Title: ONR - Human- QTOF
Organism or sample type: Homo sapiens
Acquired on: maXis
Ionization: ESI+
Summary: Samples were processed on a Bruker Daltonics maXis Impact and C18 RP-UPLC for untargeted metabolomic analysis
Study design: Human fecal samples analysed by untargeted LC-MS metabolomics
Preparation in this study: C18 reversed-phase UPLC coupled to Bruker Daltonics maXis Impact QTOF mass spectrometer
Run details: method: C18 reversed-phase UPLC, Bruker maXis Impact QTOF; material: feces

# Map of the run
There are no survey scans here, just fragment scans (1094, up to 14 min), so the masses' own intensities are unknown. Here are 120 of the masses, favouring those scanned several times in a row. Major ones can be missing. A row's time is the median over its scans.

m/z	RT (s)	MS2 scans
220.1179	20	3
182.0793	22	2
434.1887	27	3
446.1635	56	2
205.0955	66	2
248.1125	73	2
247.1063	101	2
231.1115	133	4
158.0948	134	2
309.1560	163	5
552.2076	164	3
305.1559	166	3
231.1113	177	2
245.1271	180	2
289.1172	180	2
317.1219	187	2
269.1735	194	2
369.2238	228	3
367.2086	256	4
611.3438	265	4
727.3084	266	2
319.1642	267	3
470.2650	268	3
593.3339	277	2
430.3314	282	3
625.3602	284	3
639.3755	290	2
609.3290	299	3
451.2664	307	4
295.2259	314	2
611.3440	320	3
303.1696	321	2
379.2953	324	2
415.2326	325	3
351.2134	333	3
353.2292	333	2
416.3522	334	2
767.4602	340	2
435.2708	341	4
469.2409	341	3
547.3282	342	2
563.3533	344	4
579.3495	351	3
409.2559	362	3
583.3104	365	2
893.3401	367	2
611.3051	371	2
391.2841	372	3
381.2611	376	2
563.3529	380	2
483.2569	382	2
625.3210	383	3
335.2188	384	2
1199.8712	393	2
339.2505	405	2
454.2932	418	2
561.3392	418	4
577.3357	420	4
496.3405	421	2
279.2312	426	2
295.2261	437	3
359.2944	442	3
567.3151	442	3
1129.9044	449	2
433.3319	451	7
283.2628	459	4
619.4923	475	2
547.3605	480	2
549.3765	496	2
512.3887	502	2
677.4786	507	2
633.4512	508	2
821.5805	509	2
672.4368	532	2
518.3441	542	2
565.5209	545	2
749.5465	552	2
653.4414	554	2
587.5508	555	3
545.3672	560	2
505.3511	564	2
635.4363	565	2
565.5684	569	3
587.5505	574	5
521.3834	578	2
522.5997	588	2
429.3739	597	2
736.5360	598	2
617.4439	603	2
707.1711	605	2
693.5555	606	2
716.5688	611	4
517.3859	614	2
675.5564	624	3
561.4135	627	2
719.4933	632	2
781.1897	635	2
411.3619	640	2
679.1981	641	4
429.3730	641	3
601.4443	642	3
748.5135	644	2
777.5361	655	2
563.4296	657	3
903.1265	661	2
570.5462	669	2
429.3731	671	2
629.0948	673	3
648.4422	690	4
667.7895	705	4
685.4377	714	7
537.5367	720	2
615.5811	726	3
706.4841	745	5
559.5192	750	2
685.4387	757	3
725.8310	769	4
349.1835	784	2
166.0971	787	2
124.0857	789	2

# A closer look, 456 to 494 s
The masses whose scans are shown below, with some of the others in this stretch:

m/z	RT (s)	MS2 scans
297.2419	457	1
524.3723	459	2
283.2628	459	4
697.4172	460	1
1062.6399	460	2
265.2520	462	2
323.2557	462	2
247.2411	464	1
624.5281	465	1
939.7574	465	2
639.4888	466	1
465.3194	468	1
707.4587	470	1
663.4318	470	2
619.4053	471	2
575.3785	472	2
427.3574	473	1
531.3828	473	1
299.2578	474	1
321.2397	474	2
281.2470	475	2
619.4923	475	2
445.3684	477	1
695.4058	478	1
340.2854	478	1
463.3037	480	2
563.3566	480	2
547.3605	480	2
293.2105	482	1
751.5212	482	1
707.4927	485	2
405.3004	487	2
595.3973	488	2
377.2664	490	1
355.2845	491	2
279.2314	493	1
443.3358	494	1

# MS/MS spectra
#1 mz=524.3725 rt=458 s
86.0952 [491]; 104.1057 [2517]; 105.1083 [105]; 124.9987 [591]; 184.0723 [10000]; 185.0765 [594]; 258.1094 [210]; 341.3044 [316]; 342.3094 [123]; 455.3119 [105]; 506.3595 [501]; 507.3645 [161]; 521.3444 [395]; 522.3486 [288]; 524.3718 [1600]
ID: Level 3: LPC 18:0 | C26H54NO7P | [M+H]+. The spectrum gives chain length, not branching or attachment site.
Annotated peaks: 86.0952: C5H12N+; 104.1057: C5H14NO+; 124.9987: C2H6O4P+; 506.3595: C26H53NO6P+ (loss of H2O); 524.3718: precursor

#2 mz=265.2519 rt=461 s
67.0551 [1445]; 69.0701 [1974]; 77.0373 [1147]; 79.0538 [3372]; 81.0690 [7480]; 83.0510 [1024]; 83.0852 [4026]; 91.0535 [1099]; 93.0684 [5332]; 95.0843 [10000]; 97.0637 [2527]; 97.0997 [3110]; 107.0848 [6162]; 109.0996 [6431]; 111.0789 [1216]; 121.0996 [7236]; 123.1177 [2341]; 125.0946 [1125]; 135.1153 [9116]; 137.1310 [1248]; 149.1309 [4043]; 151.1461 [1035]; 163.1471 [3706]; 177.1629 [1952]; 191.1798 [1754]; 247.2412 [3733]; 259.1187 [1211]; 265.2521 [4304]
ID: The ion is C18H33O+. Confidence 1.00.
Annotated peaks: 67.0551: C5H7+; 69.0701: C5H9+; 77.0373: C6H5+; 79.0538: C6H7+; 81.0690: C6H9+; 83.0852: C6H11+; 91.0535: C7H7+; 93.0684: C7H9+; 95.0843: C7H11+; 97.0637: C6H9O+; 97.0997: C7H13+; 107.0848: C8H11+; 109.0996: C8H13+; 111.0789: C7H11O+; 121.0996: C9H13+; 125.0946: C8H13O+; 135.1153: C10H15+; 137.1310: C10H17+; 149.1309: C11H17+; 151.1461: C11H19+; 163.1471: C12H19+; 177.1629: C13H21+ (loss of C5H12O); 247.2412: C18H31+ (loss of H2O); 265.2521: precursor

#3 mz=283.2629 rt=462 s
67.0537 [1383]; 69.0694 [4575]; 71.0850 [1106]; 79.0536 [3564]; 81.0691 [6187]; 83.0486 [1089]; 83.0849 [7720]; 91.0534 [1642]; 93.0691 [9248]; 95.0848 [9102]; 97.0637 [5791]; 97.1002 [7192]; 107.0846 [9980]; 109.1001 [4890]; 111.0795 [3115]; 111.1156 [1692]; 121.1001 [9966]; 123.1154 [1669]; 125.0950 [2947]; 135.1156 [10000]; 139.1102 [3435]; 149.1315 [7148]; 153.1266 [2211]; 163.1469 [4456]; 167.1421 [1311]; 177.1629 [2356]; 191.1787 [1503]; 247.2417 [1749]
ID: The ion is C18H35O2+. Confidence 1.00.
Annotated peaks: 67.0537: C5H7+; 69.0694: C5H9+; 71.0850: C5H11+; 79.0536: C6H7+; 81.0691: C6H9+; 83.0486: C5H7O+; 83.0849: C6H11+; 91.0534: C7H7+; 93.0691: C7H9+; 95.0848: C7H11+; 97.0637: C6H9O+; 97.1002: C7H13+; 107.0846: C8H11+; 109.1001: C8H13+; 111.0795: C7H11O+; 111.1156: C8H15+; 121.1001: C9H13+; 123.1154: C9H15+; 125.0950: C8H13O+; 135.1156: C10H15+; 139.1102: C9H15O+; 149.1315: C11H17+; 153.1266: C10H17O+; 167.1421: C11H19O+; 247.2417: C18H31+ (loss of 2 H2O)

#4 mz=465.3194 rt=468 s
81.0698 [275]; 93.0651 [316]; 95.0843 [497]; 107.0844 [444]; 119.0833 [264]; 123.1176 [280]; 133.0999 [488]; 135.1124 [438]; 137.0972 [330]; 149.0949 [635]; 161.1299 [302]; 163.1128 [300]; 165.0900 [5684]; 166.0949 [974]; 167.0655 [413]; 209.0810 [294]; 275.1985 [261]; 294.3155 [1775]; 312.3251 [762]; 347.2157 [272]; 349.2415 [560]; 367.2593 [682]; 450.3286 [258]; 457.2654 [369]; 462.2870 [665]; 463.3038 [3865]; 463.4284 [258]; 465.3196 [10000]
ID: Fragments with one fitting formula: 133.0999 C10H13+, 107.0844 C8H11+.

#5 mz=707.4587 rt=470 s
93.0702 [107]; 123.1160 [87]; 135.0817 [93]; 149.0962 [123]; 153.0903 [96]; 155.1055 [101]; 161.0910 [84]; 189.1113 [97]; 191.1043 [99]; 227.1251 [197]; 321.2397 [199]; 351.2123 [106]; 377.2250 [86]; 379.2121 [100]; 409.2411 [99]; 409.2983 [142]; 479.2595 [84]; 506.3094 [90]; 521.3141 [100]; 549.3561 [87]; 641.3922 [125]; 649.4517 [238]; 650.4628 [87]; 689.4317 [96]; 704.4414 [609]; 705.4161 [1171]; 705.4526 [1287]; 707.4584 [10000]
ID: Fragments with one fitting formula: 123.1160 C9H15+, 93.0702 C7H9+.

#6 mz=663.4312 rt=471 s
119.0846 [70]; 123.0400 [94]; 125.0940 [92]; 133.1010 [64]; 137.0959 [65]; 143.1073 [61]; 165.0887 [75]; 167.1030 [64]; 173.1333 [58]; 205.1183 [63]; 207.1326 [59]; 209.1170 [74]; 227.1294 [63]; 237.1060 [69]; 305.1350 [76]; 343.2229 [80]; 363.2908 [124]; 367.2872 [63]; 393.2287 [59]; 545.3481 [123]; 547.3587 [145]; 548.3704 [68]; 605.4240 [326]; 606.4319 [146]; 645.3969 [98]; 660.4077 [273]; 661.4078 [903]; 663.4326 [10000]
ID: Fragments with one fitting formula: 137.0959 C9H13O+, 133.1010 C10H13+, 119.0846 C9H11+.

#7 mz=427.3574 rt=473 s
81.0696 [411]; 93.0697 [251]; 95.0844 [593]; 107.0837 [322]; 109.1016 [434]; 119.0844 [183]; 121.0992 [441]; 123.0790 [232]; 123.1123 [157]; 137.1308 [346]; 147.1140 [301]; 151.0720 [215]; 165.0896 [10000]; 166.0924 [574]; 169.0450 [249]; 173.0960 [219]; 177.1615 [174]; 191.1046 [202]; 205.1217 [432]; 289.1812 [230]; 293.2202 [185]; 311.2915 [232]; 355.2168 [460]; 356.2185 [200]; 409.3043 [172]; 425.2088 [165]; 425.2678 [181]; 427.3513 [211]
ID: Likely formula C29H46O2 ([M+H]+, ion C29H47O2+). Confidence 0.72.
Annotated peaks: 81.0696: C6H9+; 95.0844: C7H11+; 109.1016: C8H13+; 121.0992: C9H13+; 165.0896: C10H13O2+; 205.1217: C13H17O2+; 427.3513: precursor

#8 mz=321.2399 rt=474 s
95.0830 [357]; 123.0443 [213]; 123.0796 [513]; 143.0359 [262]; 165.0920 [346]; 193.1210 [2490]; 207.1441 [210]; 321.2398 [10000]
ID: The ion is C18H34NaO3+. Another ion of the same compound would help confirm this.

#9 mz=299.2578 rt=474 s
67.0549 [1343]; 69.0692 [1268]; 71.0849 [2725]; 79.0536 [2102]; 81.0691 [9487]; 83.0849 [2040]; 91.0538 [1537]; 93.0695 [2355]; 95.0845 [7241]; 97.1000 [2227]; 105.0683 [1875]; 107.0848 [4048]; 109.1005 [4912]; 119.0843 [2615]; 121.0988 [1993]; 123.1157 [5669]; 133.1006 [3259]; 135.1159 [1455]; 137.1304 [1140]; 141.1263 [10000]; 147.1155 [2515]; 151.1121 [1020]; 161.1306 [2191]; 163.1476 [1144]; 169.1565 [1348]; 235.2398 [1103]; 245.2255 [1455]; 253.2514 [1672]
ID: [M+H]+ of C18H34O3; best candidate, uncertain: 10-Oxooctadecanoic acid, CCCCCCCCC(=O)CCCCCCCCC(=O)O. Confidence 0.65.
Annotated peaks: 67.0549: C5H7+; 69.0692: C5H9+; 71.0849: C5H11+; 79.0536: C6H7+; 81.0691: C6H9+; 83.0849: C6H11+; 91.0538: C7H7+; 93.0695: C7H9+; 95.0845: C7H11+; 97.1000: C7H13+; 105.0683: C8H9+; 107.0848: C8H11+; 109.1005: C8H13+; 119.0843: C9H11+; 121.0988: C9H13+; 123.1157: C9H15+; 133.1006: C10H13+; 135.1159: C10H15+; 137.1304: C10H17+; 141.1263: C9H17O+; 147.1155: C11H15+; 161.1306: C12H17+; 163.1476: C12H19+; 169.1565: C11H21O+; 235.2398: C17H31+ (loss of CH2O2 + H2O); 245.2255: C18H29+ (loss of 3 H2O); 253.2514: C17H33O+ (loss of CH2O2)
Chance of each structure for C18H34O3 [M+H]+: 10-Oxooctadecanoic acid, CCCCCCCCC(=O)CCCCCCCCC(=O)O: 0.65; other: 0.35

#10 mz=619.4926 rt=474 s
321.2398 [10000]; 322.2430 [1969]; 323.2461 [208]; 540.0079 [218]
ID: Appears at about the same time as scan 9, and together they fit one molecule, C18H34O3, as [M+H]+ there and [2M+Na]+ here. So this ion is probably C36H68NaO6+.

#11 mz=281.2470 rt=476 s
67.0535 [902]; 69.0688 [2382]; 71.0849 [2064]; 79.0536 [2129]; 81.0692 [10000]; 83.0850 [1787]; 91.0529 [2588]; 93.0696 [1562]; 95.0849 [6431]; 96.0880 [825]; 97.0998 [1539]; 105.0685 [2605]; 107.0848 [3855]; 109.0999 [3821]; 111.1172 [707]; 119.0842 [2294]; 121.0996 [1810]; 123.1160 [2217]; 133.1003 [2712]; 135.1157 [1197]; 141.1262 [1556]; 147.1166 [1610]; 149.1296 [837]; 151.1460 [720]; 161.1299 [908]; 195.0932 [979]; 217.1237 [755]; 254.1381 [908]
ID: Elutes with scan 9, and together they fit one molecule, C18H34O3, as [M+H]+ there and [M+H-H2O]+ here. A weak lead: FA 18:1;O, C18H34O3, [M+H-H2O]+. Confidence 0.57.
Annotated peaks: 67.0535: C5H7+; 69.0688: C5H9+; 71.0849: C5H11+; 79.0536: C6H7+; 81.0692: C6H9+; 83.0850: C6H11+; 91.0529: C7H7+; 93.0696: C7H9+; 95.0849: C7H11+; 97.0998: C7H13+; 105.0685: C8H9+; 107.0848: C8H11+; 109.0999: C8H13+; 111.1172: C8H15+; 119.0842: C9H11+; 121.0996: C9H13+; 123.1160: C9H15+; 133.1003: C10H13+; 135.1157: C10H15+; 141.1262: C9H17O+; 147.1166: C11H15+; 149.1296: C11H17+; 151.1460: C11H19+

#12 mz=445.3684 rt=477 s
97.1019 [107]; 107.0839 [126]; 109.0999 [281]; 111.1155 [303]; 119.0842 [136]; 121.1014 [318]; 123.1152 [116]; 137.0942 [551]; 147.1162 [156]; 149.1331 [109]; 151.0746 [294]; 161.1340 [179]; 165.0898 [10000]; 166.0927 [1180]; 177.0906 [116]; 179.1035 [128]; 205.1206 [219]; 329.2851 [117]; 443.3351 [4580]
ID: Likely formula C29H48O3 ([M+H]+, ion C29H49O3+). Confidence 0.84.
Annotated peaks: 137.0942: C9H13O+; 165.0898: C10H13O2+
Chance of each structure for C29H48O3 [M+H]+: Cc1c(C)c2c(c(C)c1O)CCC(C)(CCCC(C)CCCC(C)CCCC(C)C=O)O2 (in silico): 0.08; Cc1c(C)c2c(c(C)c1O)CC(=O)C(C)(CCCC(C)CCCC(C)CCCC(C)C)O2: 0.04; Cc1c(C)c2c(c(C)c1O)CCC(C)(CCCC(C)CCCC(C)CCCC1(C)CO1)O2 (in silico): 0.04; other: 0.84

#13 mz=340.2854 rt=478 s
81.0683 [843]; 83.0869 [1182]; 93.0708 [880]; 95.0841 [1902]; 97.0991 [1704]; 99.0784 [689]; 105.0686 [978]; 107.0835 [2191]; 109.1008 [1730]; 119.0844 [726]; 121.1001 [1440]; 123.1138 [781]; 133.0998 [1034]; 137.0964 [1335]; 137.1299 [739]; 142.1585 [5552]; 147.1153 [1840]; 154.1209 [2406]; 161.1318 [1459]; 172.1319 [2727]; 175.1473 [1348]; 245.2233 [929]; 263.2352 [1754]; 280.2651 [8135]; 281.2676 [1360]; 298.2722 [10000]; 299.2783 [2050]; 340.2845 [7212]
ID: Ion formula probably C20H38NO3+. Confidence 0.68.
Annotated peaks: 81.0683: C6H9+; 95.0841: C7H11+; 97.0991: C7H13+; 99.0784: C6H11O+; 105.0686: C8H9+; 107.0835: C8H11+; 109.1008: C8H13+; 119.0844: C9H11+; 121.1001: C9H13+; 133.0998: C10H13+; 137.1299: C10H17+; 142.1585: C9H20N+; 147.1153: C11H15+; 154.1209: C9H16NO+; 161.1318: C12H17+; 172.1319: C9H18NO2+; 175.1473: C13H19+; 245.2233: C18H29+; 263.2352: C18H31O+ (loss of C2H7NO2); 298.2722: C18H36NO2+ (loss of C2H2O); 340.2845: precursor

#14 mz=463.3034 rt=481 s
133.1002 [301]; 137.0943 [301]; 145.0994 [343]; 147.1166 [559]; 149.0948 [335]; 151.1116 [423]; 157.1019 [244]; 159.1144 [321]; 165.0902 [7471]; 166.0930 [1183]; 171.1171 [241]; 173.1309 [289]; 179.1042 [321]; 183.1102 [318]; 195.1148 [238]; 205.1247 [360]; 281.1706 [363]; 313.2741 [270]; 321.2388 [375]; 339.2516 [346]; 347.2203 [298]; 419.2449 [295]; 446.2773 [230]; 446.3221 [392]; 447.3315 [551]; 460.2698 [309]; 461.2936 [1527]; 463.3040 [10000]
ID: Formula candidates: C22H43N2O8+, score 0.18. Fragments with one fitting formula: 151.1116 C10H15O+.

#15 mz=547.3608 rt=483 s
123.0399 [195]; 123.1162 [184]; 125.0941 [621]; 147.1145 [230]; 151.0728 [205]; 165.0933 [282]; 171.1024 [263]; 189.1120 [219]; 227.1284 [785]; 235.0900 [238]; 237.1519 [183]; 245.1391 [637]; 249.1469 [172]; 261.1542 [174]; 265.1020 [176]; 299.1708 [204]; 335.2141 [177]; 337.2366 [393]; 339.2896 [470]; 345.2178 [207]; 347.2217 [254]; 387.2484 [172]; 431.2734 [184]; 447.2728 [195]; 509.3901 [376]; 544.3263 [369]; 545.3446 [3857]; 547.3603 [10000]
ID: Ion formula probably C30H52NaO7+. This scan alone may not settle the call.

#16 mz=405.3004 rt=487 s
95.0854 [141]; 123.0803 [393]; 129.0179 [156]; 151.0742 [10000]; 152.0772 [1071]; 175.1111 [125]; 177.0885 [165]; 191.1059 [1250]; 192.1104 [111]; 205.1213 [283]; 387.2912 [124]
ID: [M+H]+ of C25H40O4; probably 11'-Carboxy-gamma-chromanol, Cc1c(O)cc2c(c1C)OC(C)(CCCC(C)CCCC(C)CCC(=O)O)CC2 or a near isomer. Confidence 0.71.
Annotated peaks: 151.0742: C9H11O2+; 191.1059: C12H15O2+

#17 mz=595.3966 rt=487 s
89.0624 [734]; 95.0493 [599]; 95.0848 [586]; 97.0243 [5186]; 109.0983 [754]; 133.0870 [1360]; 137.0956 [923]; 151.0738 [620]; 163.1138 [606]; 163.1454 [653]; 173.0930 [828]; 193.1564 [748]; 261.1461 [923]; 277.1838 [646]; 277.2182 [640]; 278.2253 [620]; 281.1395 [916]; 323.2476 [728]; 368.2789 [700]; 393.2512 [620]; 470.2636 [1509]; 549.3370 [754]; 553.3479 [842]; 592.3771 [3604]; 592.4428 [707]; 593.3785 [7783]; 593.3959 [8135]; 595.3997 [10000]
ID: Losses from the precursor: C3H6 to 553.3479. Fragments with one fitting formula: 95.0848 C7H11+, 95.0493 C6H7O+.

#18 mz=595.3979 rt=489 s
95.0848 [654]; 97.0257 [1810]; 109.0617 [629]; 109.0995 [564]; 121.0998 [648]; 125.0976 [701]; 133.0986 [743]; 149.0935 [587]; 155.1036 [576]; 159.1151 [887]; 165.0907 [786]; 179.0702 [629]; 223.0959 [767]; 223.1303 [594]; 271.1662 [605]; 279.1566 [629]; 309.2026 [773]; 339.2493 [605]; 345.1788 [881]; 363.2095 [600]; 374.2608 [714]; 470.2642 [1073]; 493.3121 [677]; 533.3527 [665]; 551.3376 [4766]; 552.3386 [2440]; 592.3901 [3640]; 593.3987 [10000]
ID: Fragments with one fitting formula: 95.0848 C7H11+.

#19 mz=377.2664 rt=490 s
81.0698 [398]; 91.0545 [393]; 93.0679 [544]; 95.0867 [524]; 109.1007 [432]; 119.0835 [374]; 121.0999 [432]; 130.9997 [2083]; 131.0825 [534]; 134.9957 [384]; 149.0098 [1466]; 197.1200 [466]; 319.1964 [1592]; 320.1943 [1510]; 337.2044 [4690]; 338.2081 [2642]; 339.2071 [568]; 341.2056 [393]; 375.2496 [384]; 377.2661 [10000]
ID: The ion is C21H38NaO4+. Another ion of the same compound would help confirm this. Some main peaks are unassigned, so the spectrum may be mixed.

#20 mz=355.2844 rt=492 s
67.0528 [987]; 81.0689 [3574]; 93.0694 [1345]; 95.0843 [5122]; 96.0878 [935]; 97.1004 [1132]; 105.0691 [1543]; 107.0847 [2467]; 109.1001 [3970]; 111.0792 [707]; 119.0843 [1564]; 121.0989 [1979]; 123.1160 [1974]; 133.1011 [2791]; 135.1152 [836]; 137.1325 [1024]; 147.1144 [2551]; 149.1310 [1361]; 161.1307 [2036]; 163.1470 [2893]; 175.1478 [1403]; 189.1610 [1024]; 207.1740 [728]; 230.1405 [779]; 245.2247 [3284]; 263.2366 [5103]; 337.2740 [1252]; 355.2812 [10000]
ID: Likely formula C21H38O4 ([M+H]+, ion C21H39O4+). Confidence 0.95.
Annotated peaks: 67.0528: C5H7+; 81.0689: C6H9+; 93.0694: C7H9+; 95.0843: C7H11+; 97.1004: C7H13+; 105.0691: C8H9+; 107.0847: C8H11+; 109.1001: C8H13+; 111.0792: C7H11O+; 119.0843: C9H11+; 121.0989: C9H13+; 123.1160: C9H15+; 133.1011: C10H13+; 135.1152: C10H15+; 137.1325: C10H17+; 147.1144: C11H15+; 149.1310: C11H17+; 161.1307: C12H17+; 163.1470: C12H19+; 175.1478: C13H19+; 189.1610: C14H21+; 207.1740: C14H23O+; 245.2247: C18H29+; 263.2366: C18H31O+ (loss of C3H8O3); 355.2812: precursor

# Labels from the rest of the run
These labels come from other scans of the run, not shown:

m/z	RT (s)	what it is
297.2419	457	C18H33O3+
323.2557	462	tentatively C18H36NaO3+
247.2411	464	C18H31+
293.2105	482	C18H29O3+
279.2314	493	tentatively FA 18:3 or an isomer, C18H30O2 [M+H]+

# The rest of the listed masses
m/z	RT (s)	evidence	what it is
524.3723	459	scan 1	LPC 18:0, C26H54NO7P [M+H]+
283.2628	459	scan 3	C18H35O2+
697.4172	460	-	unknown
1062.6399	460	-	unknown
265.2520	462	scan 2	C18H33O+
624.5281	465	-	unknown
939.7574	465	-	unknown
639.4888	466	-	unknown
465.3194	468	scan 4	unknown
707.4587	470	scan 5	unknown
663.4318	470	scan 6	unknown
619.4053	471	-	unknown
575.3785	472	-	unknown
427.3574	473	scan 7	probably C29H46O2 [M+H]+
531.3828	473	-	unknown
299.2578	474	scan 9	tentatively 10-Oxooctadecanoic acid, C18H34O3 [M+H]+
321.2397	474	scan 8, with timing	probably [M+Na]+ of the molecule that gives 299.2578 (tentatively 10-Oxooctadecanoic acid)
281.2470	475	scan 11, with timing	probably [M+H-H2O]+ of the molecule that gives 299.2578 (tentatively 10-Oxooctadecanoic acid)
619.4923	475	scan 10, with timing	probably [2M+Na]+ of the molecule that gives 299.2578 (tentatively 10-Oxooctadecanoic acid)
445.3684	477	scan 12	probably C29H48O3 [M+H]+
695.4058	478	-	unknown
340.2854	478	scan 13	tentatively C20H38NO3+
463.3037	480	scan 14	unknown
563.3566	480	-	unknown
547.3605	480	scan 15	tentatively C30H52NaO7+
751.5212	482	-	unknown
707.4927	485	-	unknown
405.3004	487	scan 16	likely 11'-Carboxy-gamma-chromanol or an isomer, C25H40O4 [M+H]+
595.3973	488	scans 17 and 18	unknown
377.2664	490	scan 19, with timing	probably [M+Na]+ of the molecule that gives 355.2845 (C21H38O4)
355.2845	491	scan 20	probably C21H38O4 [M+H]+
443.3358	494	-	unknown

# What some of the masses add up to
- At 474 s, 4 masses probably come from one molecule, tentatively 10-Oxooctadecanoic acid (C18H34O3): 299.2578 [M+H]+, 321.2397 [M+Na]+, 281.2470 [M+H-H2O]+ and 619.4923 [2M+Na]+.
- At 491 s, 2 masses probably come from one molecule, C21H38O4: 355.2845 [M+H]+ and 377.2664 [M+Na]+.